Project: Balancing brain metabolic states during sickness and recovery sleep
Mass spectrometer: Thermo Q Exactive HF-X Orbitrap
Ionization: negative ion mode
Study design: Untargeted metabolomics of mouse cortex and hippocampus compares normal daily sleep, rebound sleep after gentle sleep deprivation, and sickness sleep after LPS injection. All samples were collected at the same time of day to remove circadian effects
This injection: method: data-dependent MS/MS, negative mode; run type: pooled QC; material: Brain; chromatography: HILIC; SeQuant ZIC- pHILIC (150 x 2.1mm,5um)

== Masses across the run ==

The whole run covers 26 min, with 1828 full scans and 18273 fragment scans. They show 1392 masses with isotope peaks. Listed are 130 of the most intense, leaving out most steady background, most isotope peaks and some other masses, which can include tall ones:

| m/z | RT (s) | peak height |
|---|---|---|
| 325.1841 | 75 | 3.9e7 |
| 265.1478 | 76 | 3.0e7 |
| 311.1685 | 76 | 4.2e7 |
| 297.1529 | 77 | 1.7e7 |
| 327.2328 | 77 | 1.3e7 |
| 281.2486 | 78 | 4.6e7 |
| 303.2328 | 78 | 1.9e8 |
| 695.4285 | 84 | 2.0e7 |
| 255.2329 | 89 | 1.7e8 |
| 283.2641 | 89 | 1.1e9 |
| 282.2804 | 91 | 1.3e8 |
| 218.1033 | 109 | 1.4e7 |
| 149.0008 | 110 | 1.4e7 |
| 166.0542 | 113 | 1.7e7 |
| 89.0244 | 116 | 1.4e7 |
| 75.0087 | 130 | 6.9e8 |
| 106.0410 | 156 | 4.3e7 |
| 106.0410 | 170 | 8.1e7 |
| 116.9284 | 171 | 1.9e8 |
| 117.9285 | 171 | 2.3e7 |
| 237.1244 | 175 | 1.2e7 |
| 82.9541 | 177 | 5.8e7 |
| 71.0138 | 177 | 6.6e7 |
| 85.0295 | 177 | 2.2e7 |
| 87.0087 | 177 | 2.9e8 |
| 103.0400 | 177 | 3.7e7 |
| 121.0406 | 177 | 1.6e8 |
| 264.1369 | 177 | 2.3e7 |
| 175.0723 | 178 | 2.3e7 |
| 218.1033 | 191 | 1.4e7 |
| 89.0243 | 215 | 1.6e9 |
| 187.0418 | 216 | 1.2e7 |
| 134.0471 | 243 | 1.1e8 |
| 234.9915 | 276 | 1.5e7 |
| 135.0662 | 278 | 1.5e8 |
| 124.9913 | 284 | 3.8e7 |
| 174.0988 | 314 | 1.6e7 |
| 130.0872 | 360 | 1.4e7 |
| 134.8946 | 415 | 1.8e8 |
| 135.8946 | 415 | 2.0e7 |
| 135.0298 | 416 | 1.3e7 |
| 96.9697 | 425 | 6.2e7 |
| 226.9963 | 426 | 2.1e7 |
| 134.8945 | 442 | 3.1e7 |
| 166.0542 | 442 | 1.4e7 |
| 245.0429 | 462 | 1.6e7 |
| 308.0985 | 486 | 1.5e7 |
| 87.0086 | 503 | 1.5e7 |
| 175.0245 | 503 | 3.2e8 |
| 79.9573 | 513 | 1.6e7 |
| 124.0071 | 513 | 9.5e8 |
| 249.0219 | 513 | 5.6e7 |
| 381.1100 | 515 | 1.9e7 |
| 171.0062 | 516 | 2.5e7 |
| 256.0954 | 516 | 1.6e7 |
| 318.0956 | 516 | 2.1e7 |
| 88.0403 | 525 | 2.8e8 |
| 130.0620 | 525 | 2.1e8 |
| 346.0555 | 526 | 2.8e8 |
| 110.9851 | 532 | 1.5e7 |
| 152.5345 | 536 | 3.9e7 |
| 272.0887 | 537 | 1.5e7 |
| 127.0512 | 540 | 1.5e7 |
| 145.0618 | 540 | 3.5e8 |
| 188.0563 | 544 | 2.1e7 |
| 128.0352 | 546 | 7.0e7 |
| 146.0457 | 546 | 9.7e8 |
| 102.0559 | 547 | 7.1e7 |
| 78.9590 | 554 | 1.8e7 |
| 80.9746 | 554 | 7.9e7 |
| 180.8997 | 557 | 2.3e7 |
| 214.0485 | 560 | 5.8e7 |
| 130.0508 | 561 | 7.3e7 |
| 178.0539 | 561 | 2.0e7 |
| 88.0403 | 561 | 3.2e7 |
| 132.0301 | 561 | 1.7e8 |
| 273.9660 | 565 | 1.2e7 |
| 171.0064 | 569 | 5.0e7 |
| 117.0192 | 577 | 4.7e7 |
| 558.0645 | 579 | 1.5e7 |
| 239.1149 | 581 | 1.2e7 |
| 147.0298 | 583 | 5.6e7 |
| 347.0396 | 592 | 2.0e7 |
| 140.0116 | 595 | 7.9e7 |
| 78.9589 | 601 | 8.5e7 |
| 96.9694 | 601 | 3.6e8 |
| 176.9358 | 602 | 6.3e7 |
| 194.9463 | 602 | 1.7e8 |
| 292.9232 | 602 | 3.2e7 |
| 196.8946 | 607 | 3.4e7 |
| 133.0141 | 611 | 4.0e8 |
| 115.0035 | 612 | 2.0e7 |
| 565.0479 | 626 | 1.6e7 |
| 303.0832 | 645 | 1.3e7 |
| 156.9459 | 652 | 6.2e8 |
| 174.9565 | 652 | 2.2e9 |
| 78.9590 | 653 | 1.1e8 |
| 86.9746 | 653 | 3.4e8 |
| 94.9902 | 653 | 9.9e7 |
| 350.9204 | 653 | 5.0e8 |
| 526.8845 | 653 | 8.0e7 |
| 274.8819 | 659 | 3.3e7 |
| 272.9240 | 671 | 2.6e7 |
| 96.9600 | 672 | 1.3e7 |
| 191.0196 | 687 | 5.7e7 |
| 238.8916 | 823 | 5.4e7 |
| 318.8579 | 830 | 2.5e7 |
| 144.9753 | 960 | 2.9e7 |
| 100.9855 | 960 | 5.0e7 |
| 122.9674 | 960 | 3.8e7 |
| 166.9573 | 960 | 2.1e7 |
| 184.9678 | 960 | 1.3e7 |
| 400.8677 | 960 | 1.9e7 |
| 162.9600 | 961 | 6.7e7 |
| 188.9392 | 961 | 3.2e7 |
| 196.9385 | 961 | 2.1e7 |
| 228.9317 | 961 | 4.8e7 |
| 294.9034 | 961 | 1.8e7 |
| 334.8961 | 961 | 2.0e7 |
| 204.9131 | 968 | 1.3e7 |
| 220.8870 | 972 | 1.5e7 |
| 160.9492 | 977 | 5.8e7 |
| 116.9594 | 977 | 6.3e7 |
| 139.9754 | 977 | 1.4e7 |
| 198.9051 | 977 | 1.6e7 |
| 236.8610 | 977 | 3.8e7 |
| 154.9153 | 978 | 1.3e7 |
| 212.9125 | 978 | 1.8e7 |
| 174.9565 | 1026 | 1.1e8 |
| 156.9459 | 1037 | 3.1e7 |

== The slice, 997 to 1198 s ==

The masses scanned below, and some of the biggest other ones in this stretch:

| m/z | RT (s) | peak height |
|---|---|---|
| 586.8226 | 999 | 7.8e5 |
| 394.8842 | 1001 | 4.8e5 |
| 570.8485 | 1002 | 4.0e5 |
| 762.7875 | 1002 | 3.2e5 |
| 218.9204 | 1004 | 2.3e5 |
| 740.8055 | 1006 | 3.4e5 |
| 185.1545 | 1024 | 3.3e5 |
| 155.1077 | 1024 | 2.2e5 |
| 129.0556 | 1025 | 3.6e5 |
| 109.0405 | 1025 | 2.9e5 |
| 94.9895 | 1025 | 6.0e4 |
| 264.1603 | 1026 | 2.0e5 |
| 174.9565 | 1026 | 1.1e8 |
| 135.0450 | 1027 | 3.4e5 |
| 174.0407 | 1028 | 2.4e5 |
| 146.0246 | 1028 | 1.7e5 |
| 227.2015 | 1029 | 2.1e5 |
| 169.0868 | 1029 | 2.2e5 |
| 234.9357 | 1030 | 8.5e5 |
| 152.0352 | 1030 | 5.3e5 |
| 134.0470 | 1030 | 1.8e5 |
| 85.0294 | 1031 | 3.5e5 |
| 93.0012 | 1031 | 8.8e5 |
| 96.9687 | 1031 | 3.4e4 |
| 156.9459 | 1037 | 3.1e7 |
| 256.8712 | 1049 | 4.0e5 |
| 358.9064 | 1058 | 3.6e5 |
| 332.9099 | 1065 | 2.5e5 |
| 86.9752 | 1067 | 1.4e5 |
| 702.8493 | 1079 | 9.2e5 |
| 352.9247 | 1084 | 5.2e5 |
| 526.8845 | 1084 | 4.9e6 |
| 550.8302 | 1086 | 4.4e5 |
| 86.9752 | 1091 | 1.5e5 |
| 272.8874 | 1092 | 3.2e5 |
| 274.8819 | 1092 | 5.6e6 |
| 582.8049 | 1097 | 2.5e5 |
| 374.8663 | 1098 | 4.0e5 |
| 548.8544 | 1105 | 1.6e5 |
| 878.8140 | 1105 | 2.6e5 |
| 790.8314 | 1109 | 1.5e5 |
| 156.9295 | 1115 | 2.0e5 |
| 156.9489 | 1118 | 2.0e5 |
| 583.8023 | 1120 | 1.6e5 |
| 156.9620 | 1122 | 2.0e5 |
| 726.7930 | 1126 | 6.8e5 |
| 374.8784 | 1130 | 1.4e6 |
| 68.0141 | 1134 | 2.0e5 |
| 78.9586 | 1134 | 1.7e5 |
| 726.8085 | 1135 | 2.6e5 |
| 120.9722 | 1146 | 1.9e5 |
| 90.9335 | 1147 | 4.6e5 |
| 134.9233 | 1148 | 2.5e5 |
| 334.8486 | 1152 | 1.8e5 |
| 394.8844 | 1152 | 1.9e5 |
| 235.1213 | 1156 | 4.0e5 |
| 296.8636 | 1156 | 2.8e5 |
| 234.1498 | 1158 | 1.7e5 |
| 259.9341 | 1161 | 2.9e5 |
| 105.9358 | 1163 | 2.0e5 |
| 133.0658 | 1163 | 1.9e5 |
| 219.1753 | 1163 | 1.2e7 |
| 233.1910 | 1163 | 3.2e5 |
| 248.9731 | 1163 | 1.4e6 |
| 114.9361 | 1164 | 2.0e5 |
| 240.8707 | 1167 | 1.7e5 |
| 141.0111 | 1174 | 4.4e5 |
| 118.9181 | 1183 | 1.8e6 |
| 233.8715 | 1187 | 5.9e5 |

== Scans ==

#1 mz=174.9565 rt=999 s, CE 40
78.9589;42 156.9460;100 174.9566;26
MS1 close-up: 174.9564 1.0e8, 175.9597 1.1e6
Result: Neutral losses: H2O to 156.9460. Assigned product ions: 156.9460 CH3O5P2-, 78.9589 O3P-. [M-H]- of CH6O6P2, probably Medronic acid, O=P(O)(O)CP(=O)(O)O. Confidence 0.81. Class: Organic phosphonic acids and derivatives.
Structure candidates for CH6O6P2 [M-H]-, most likely first: 81% Medronic acid, O=P(O)(O)CP(=O)(O)O | 19% other

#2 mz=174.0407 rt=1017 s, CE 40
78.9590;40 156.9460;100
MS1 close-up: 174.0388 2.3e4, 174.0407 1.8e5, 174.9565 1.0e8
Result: Ion formula probably C6H8NO5-. Some main peaks are unassigned, so the spectrum may be mixed. The spectrum may be mixed.

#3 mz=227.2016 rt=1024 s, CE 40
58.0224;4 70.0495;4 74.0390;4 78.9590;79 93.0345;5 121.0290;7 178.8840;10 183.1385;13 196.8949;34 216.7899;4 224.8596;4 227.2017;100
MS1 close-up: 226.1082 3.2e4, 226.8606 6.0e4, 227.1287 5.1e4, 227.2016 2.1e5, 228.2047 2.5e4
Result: Ion formula probably C14H27O2-. Some main peaks are unassigned, so the spectrum may be mixed.

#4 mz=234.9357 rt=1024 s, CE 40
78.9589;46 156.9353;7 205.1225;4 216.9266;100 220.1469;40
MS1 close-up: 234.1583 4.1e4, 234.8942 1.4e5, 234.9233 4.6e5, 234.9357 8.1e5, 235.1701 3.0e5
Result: Reads as inorganic or metal-containing ion. Confidence 0.80. The spectrum may be mixed.

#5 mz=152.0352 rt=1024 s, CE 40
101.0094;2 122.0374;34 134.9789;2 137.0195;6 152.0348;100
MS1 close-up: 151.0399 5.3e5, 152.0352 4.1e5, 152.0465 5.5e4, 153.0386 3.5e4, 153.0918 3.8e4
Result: Ion C7H6NO3-, likely [M-H]- of C7H7NO3; structure open.

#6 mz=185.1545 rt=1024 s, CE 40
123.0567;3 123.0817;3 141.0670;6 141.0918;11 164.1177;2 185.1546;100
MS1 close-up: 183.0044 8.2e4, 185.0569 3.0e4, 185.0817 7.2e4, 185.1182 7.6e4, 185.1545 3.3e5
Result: Assigned product ions: 141.0918 C8H13O2-, 123.0817 C8H11O-. Ion C11H21O2-, likely [M-H]- of C11H22O2; structure open. Confidence 0.80.

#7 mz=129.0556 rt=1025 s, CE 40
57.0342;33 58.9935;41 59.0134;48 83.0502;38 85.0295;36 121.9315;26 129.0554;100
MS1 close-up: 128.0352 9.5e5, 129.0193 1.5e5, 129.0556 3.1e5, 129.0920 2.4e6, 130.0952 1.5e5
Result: Fragment formulas: 85.0295 C4H5O2-, 83.0502 C5H7O-, 59.0134 C2H3O2-. Ion formula C6H9O3-; adduct and structure open. Confidence 1.00.

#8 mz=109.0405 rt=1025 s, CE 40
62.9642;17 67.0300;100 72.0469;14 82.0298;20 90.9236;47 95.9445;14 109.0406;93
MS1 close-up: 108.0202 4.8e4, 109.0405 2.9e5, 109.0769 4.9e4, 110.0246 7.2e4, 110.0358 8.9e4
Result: Fragment formulas: 82.0298 C4H4NO-, 67.0300 C3H3N2-. Ion C5H5N2O-, likely [M-H]- of C5H6N2O; structure open. Confidence 0.98.

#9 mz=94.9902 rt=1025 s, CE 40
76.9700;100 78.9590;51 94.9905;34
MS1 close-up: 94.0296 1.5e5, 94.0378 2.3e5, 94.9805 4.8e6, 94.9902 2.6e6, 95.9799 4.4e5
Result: Ion formula probably CH4O3P-. The spectrum may be mixed.

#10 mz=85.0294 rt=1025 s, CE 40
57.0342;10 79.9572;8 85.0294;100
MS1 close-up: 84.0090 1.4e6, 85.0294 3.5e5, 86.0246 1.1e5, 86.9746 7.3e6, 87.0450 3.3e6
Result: Ion C4H5O2-, likely [M-H]- of C4H6O2; structure open. Confidence 0.95.
Structure candidates for C4H6O2 [M-H]-, most likely first: 8% Methacrylic acid, C=C(C)C(=O)O | 3% Crotonic acid, CC=CC(=O)O | 3% 5-oxabicyclo[2.1.0]pentan-1-ol, OC12CCC1O2 | 86% other

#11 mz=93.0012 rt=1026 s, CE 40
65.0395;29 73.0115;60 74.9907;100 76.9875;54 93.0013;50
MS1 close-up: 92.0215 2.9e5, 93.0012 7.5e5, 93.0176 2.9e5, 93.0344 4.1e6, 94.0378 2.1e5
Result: Neutral losses: H2O to 74.9907. Ion formula probably C2H5O2S-. This ion alone may not settle the call. The spectrum may be mixed.

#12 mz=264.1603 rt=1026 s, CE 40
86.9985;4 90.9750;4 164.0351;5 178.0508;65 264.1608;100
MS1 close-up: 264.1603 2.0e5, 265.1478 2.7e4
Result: Assigned ions: 178.0508 C9H8NO3-, 164.0351 C8H6NO3-. Ion C15H22NO3-, likely [M-H]- of C15H23NO3; structure open. Confidence 0.82.

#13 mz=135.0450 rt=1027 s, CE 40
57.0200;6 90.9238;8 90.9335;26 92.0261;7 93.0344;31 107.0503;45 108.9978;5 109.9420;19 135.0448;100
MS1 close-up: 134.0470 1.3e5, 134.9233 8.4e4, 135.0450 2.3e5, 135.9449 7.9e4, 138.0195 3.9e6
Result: Assigned ions: 107.0503 C7H7O-, 93.0344 C6H5O-. Ion C8H7O2-, likely [M-H]- of C8H8O2; structure open. Confidence 0.99. Class: Benzene and substituted derivatives.
Structure candidates for C8H8O2 [M-H]-, most likely first: 13% Phenylacetic acid, O=C(O)Cc1ccccc1 | 13% 2-Hydroxyacetophenone, O=C(CO)c1ccccc1 | 6% 2'-Hydroxyacetophenone, CC(=O)c1ccccc1O | 4% 3-Hydroxyacetophenone, CC(=O)c1cccc(O)c1 | 3% Methyl benzoate, COC(=O)c1ccccc1 | 61% other

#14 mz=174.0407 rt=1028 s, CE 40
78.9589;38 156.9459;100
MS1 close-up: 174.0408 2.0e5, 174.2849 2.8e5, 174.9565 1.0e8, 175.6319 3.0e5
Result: Ion formula probably C6H8NO5-. Some main peaks are unassigned, so the spectrum may be mixed. The spectrum may be mixed.

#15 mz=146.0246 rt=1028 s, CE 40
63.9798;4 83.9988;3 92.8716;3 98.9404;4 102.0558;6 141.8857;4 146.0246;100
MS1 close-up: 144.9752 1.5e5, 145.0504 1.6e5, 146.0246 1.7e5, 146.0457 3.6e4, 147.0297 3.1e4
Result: Ion formula probably C8H4NO2-.

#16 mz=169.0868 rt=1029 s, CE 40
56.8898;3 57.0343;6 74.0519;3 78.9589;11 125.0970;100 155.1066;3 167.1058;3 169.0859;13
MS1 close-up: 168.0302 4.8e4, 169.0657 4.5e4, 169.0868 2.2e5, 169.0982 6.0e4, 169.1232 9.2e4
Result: Assigned ions: 125.0970 C8H13O-, 57.0343 C3H5O-. Ion C9H13O3-, likely [M-H]- of C9H14O3; structure open. Confidence 0.93.

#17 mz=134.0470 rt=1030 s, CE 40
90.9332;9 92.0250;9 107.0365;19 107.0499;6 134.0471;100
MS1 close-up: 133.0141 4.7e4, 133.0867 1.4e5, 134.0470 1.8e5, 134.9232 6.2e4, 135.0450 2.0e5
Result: Ion formula C5H4N5-; adduct and structure open. Confidence 1.00.

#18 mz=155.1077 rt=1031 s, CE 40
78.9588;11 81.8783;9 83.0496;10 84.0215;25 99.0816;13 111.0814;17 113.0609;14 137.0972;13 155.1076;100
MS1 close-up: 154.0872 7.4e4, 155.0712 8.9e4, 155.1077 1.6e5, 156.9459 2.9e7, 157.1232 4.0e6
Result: Neutral losses: H2O to 137.0972, C3H6 to 113.0609. Assigned product ions: 137.0972 C9H13O-, 113.0609 C6H9O2-, 111.0814 C7H11O-, 99.0816 C6H11O-, 83.0496 C5H7O-. Tentatively 4-Hydroxynonenal, CCCCCC(O)C=CC=O or a related isomer (C9H16O2, [M-H]-). Confidence 0.57.
Structure candidates for C9H16O2 [M-H]-, most likely first: 30% 4-Hydroxynonenal, CCCCCC(O)C=CC=O | 70% other

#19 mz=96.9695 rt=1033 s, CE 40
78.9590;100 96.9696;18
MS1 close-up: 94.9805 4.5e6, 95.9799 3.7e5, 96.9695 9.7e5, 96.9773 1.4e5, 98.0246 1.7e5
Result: Reads as inorganic or metal-containing ion. Confidence 0.65.

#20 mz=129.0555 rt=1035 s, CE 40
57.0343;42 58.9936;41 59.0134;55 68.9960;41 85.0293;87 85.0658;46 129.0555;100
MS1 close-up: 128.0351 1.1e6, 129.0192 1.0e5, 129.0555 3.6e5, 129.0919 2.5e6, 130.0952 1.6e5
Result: Assigned product ions: 85.0658 C5H9O-, 85.0293 C4H5O2-, 59.0134 C2H3O2-. Ion formula C6H9O3-; adduct and structure open. Confidence 1.00.

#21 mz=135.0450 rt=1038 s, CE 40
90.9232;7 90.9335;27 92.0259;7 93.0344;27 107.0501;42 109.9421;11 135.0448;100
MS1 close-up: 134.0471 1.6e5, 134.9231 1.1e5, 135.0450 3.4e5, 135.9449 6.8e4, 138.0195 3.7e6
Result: Fragment formulas: 107.0501 C7H7O-, 93.0344 C6H5O-. Ion C8H7O2-, likely [M-H]- of C8H8O2; structure open. Confidence 1.00. Class: Benzene and substituted derivatives.
Structure candidates for C8H8O2 [M-H]-, most likely first: 13% Phenylacetic acid, O=C(O)Cc1ccccc1 | 13% 2-Hydroxyacetophenone, O=C(CO)c1ccccc1 | 6% 2'-Hydroxyacetophenone, CC(=O)c1ccccc1O | 4% 3-Hydroxyacetophenone, CC(=O)c1cccc(O)c1 | 3% Methyl benzoate, COC(=O)c1ccccc1 | 61% other

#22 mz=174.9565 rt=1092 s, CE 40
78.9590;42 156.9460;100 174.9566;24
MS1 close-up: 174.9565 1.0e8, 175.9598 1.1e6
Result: Neutral losses: H2O to 156.9460. [M-H]- of CH6O6P2, probably Medronic acid, O=P(O)(O)CP(=O)(O)O. Confidence 0.81. Class: Organic phosphonic acids and derivatives.
Structure candidates for CH6O6P2 [M-H]-, most likely first: 81% Medronic acid, O=P(O)(O)CP(=O)(O)O | 19% other

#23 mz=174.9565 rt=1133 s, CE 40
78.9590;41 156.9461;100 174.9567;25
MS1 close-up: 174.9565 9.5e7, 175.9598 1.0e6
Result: Neutral losses: H2O to 156.9461. Assigned product ions: 156.9461 CH3O5P2-, 78.9590 O3P-. [M-H]- of CH6O6P2, probably Medronic acid, O=P(O)(O)CP(=O)(O)O. Confidence 0.81. Class: Organic phosphonic acids and derivatives.
Structure candidates for CH6O6P2 [M-H]-, most likely first: 81% Medronic acid, O=P(O)(O)CP(=O)(O)O | 19% other

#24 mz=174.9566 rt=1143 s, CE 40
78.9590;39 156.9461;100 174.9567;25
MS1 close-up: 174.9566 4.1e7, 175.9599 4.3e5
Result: Neutral losses: H2O to 156.9461. [M-H]- of CH6O6P2, probably Medronic acid, O=P(O)(O)CP(=O)(O)O. Confidence 0.81. Class: Organic phosphonic acids and derivatives.
Structure candidates for CH6O6P2 [M-H]-, most likely first: 81% Medronic acid, O=P(O)(O)CP(=O)(O)O | 19% other

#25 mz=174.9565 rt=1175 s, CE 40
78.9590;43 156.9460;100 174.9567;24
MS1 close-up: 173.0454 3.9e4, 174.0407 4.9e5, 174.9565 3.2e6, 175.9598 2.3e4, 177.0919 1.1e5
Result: Neutral losses: H2O to 156.9460. Peaks explained: 156.9460 CH3O5P2-, 78.9590 O3P-. [M-H]- of CH6O6P2, probably Medronic acid, O=P(O)(O)CP(=O)(O)O. Confidence 0.81. Class: Organic phosphonic acids and derivatives.
Structure candidates for CH6O6P2 [M-H]-, most likely first: 81% Medronic acid, O=P(O)(O)CP(=O)(O)O | 19% other

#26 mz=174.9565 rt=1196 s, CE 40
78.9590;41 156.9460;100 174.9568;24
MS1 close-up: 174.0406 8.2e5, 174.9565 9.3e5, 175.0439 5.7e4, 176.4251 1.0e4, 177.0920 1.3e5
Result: Neutral losses: H2O to 156.9460. Peaks explained: 156.9460 CH3O5P2-, 78.9590 O3P-. Tentatively Medronic acid, O=P(O)(O)CP(=O)(O)O or a related isomer (CH6O6P2, [M-H]-). Confidence 0.51. Class: Organic phosphonic acids and derivatives.
Structure candidates for CH6O6P2 [M-H]-, most likely first: 46% Medronic acid, O=P(O)(O)CP(=O)(O)O | 5% [hydroxy(hydroxymethyl)phosphoryl]phosphonic acid, O=P(O)(O)P(=O)(O)CO | 49% other

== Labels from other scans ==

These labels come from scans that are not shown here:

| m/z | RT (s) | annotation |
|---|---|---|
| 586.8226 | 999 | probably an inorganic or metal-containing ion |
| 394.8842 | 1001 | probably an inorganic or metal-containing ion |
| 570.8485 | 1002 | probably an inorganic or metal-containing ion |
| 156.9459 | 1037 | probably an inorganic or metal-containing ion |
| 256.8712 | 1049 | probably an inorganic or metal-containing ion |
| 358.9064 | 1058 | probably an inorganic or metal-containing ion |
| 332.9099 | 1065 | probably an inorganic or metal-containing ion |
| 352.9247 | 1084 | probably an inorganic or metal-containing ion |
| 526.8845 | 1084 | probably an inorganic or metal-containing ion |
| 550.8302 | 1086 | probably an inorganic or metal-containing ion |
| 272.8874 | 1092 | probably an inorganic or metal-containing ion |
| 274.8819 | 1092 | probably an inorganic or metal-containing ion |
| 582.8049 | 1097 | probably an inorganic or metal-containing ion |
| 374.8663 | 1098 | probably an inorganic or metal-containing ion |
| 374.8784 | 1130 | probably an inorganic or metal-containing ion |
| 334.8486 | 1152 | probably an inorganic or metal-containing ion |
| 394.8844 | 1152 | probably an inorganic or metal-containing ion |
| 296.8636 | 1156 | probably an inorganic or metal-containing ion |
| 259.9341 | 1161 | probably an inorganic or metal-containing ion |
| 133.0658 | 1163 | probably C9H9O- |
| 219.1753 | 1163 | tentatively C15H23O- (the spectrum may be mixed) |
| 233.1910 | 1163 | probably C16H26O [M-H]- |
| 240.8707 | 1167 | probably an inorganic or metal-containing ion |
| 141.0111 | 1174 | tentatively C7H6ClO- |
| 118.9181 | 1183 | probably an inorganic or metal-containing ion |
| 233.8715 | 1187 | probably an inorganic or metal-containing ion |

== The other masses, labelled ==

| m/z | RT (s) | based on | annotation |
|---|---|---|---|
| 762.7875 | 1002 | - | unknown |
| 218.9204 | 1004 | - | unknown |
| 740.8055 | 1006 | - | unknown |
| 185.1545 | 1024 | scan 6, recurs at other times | probably C11H22O2 [M-H]- (perhaps background, or a peak's tail) |
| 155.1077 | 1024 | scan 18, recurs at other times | tentatively 4-Hydroxynonenal or an isomer, C9H16O2 [M-H]- (perhaps background, or a peak's tail) |
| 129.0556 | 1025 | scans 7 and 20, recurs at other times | C6H9O3- (perhaps background, or a peak's tail) |
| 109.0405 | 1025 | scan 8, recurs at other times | probably C5H6N2O [M-H]- (perhaps background, or a peak's tail) |
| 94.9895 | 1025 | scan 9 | tentatively CH4O3P- (the spectrum may be mixed) |
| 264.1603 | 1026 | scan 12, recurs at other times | probably C15H23NO3 [M-H]- (perhaps background, or a peak's tail) |
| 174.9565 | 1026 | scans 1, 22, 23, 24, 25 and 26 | likely Medronic acid, CH6O6P2 [M-H]- |
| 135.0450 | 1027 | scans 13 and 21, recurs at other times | probably C8H8O2 [M-H]- (perhaps background, or a peak's tail) |
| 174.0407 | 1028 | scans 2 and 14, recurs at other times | tentatively C6H8NO5- (the spectrum may be mixed) (perhaps background, or a peak's tail) |
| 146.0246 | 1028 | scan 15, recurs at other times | tentatively C8H4NO2- (perhaps background, or a peak's tail) |
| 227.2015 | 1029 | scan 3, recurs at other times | tentatively C14H27O2- (the spectrum may be mixed) (perhaps background, or a peak's tail) |
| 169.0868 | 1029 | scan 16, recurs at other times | probably C9H14O3 [M-H]- (perhaps background, or a peak's tail) |
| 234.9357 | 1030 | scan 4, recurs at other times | probably an inorganic or metal-containing ion (perhaps background, or a peak's tail) |
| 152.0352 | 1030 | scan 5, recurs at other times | probably C7H7NO3 [M-H]- (perhaps background, or a peak's tail) |
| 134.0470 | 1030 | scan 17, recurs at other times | C5H4N5- (perhaps background, or a peak's tail) |
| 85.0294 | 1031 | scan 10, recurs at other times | probably C4H6O2 [M-H]- (perhaps background, or a peak's tail) |
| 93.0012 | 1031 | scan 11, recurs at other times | tentatively C2H5O2S- (the spectrum may be mixed) (perhaps background, or a peak's tail) |
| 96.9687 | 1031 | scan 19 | probably an inorganic or metal-containing ion |
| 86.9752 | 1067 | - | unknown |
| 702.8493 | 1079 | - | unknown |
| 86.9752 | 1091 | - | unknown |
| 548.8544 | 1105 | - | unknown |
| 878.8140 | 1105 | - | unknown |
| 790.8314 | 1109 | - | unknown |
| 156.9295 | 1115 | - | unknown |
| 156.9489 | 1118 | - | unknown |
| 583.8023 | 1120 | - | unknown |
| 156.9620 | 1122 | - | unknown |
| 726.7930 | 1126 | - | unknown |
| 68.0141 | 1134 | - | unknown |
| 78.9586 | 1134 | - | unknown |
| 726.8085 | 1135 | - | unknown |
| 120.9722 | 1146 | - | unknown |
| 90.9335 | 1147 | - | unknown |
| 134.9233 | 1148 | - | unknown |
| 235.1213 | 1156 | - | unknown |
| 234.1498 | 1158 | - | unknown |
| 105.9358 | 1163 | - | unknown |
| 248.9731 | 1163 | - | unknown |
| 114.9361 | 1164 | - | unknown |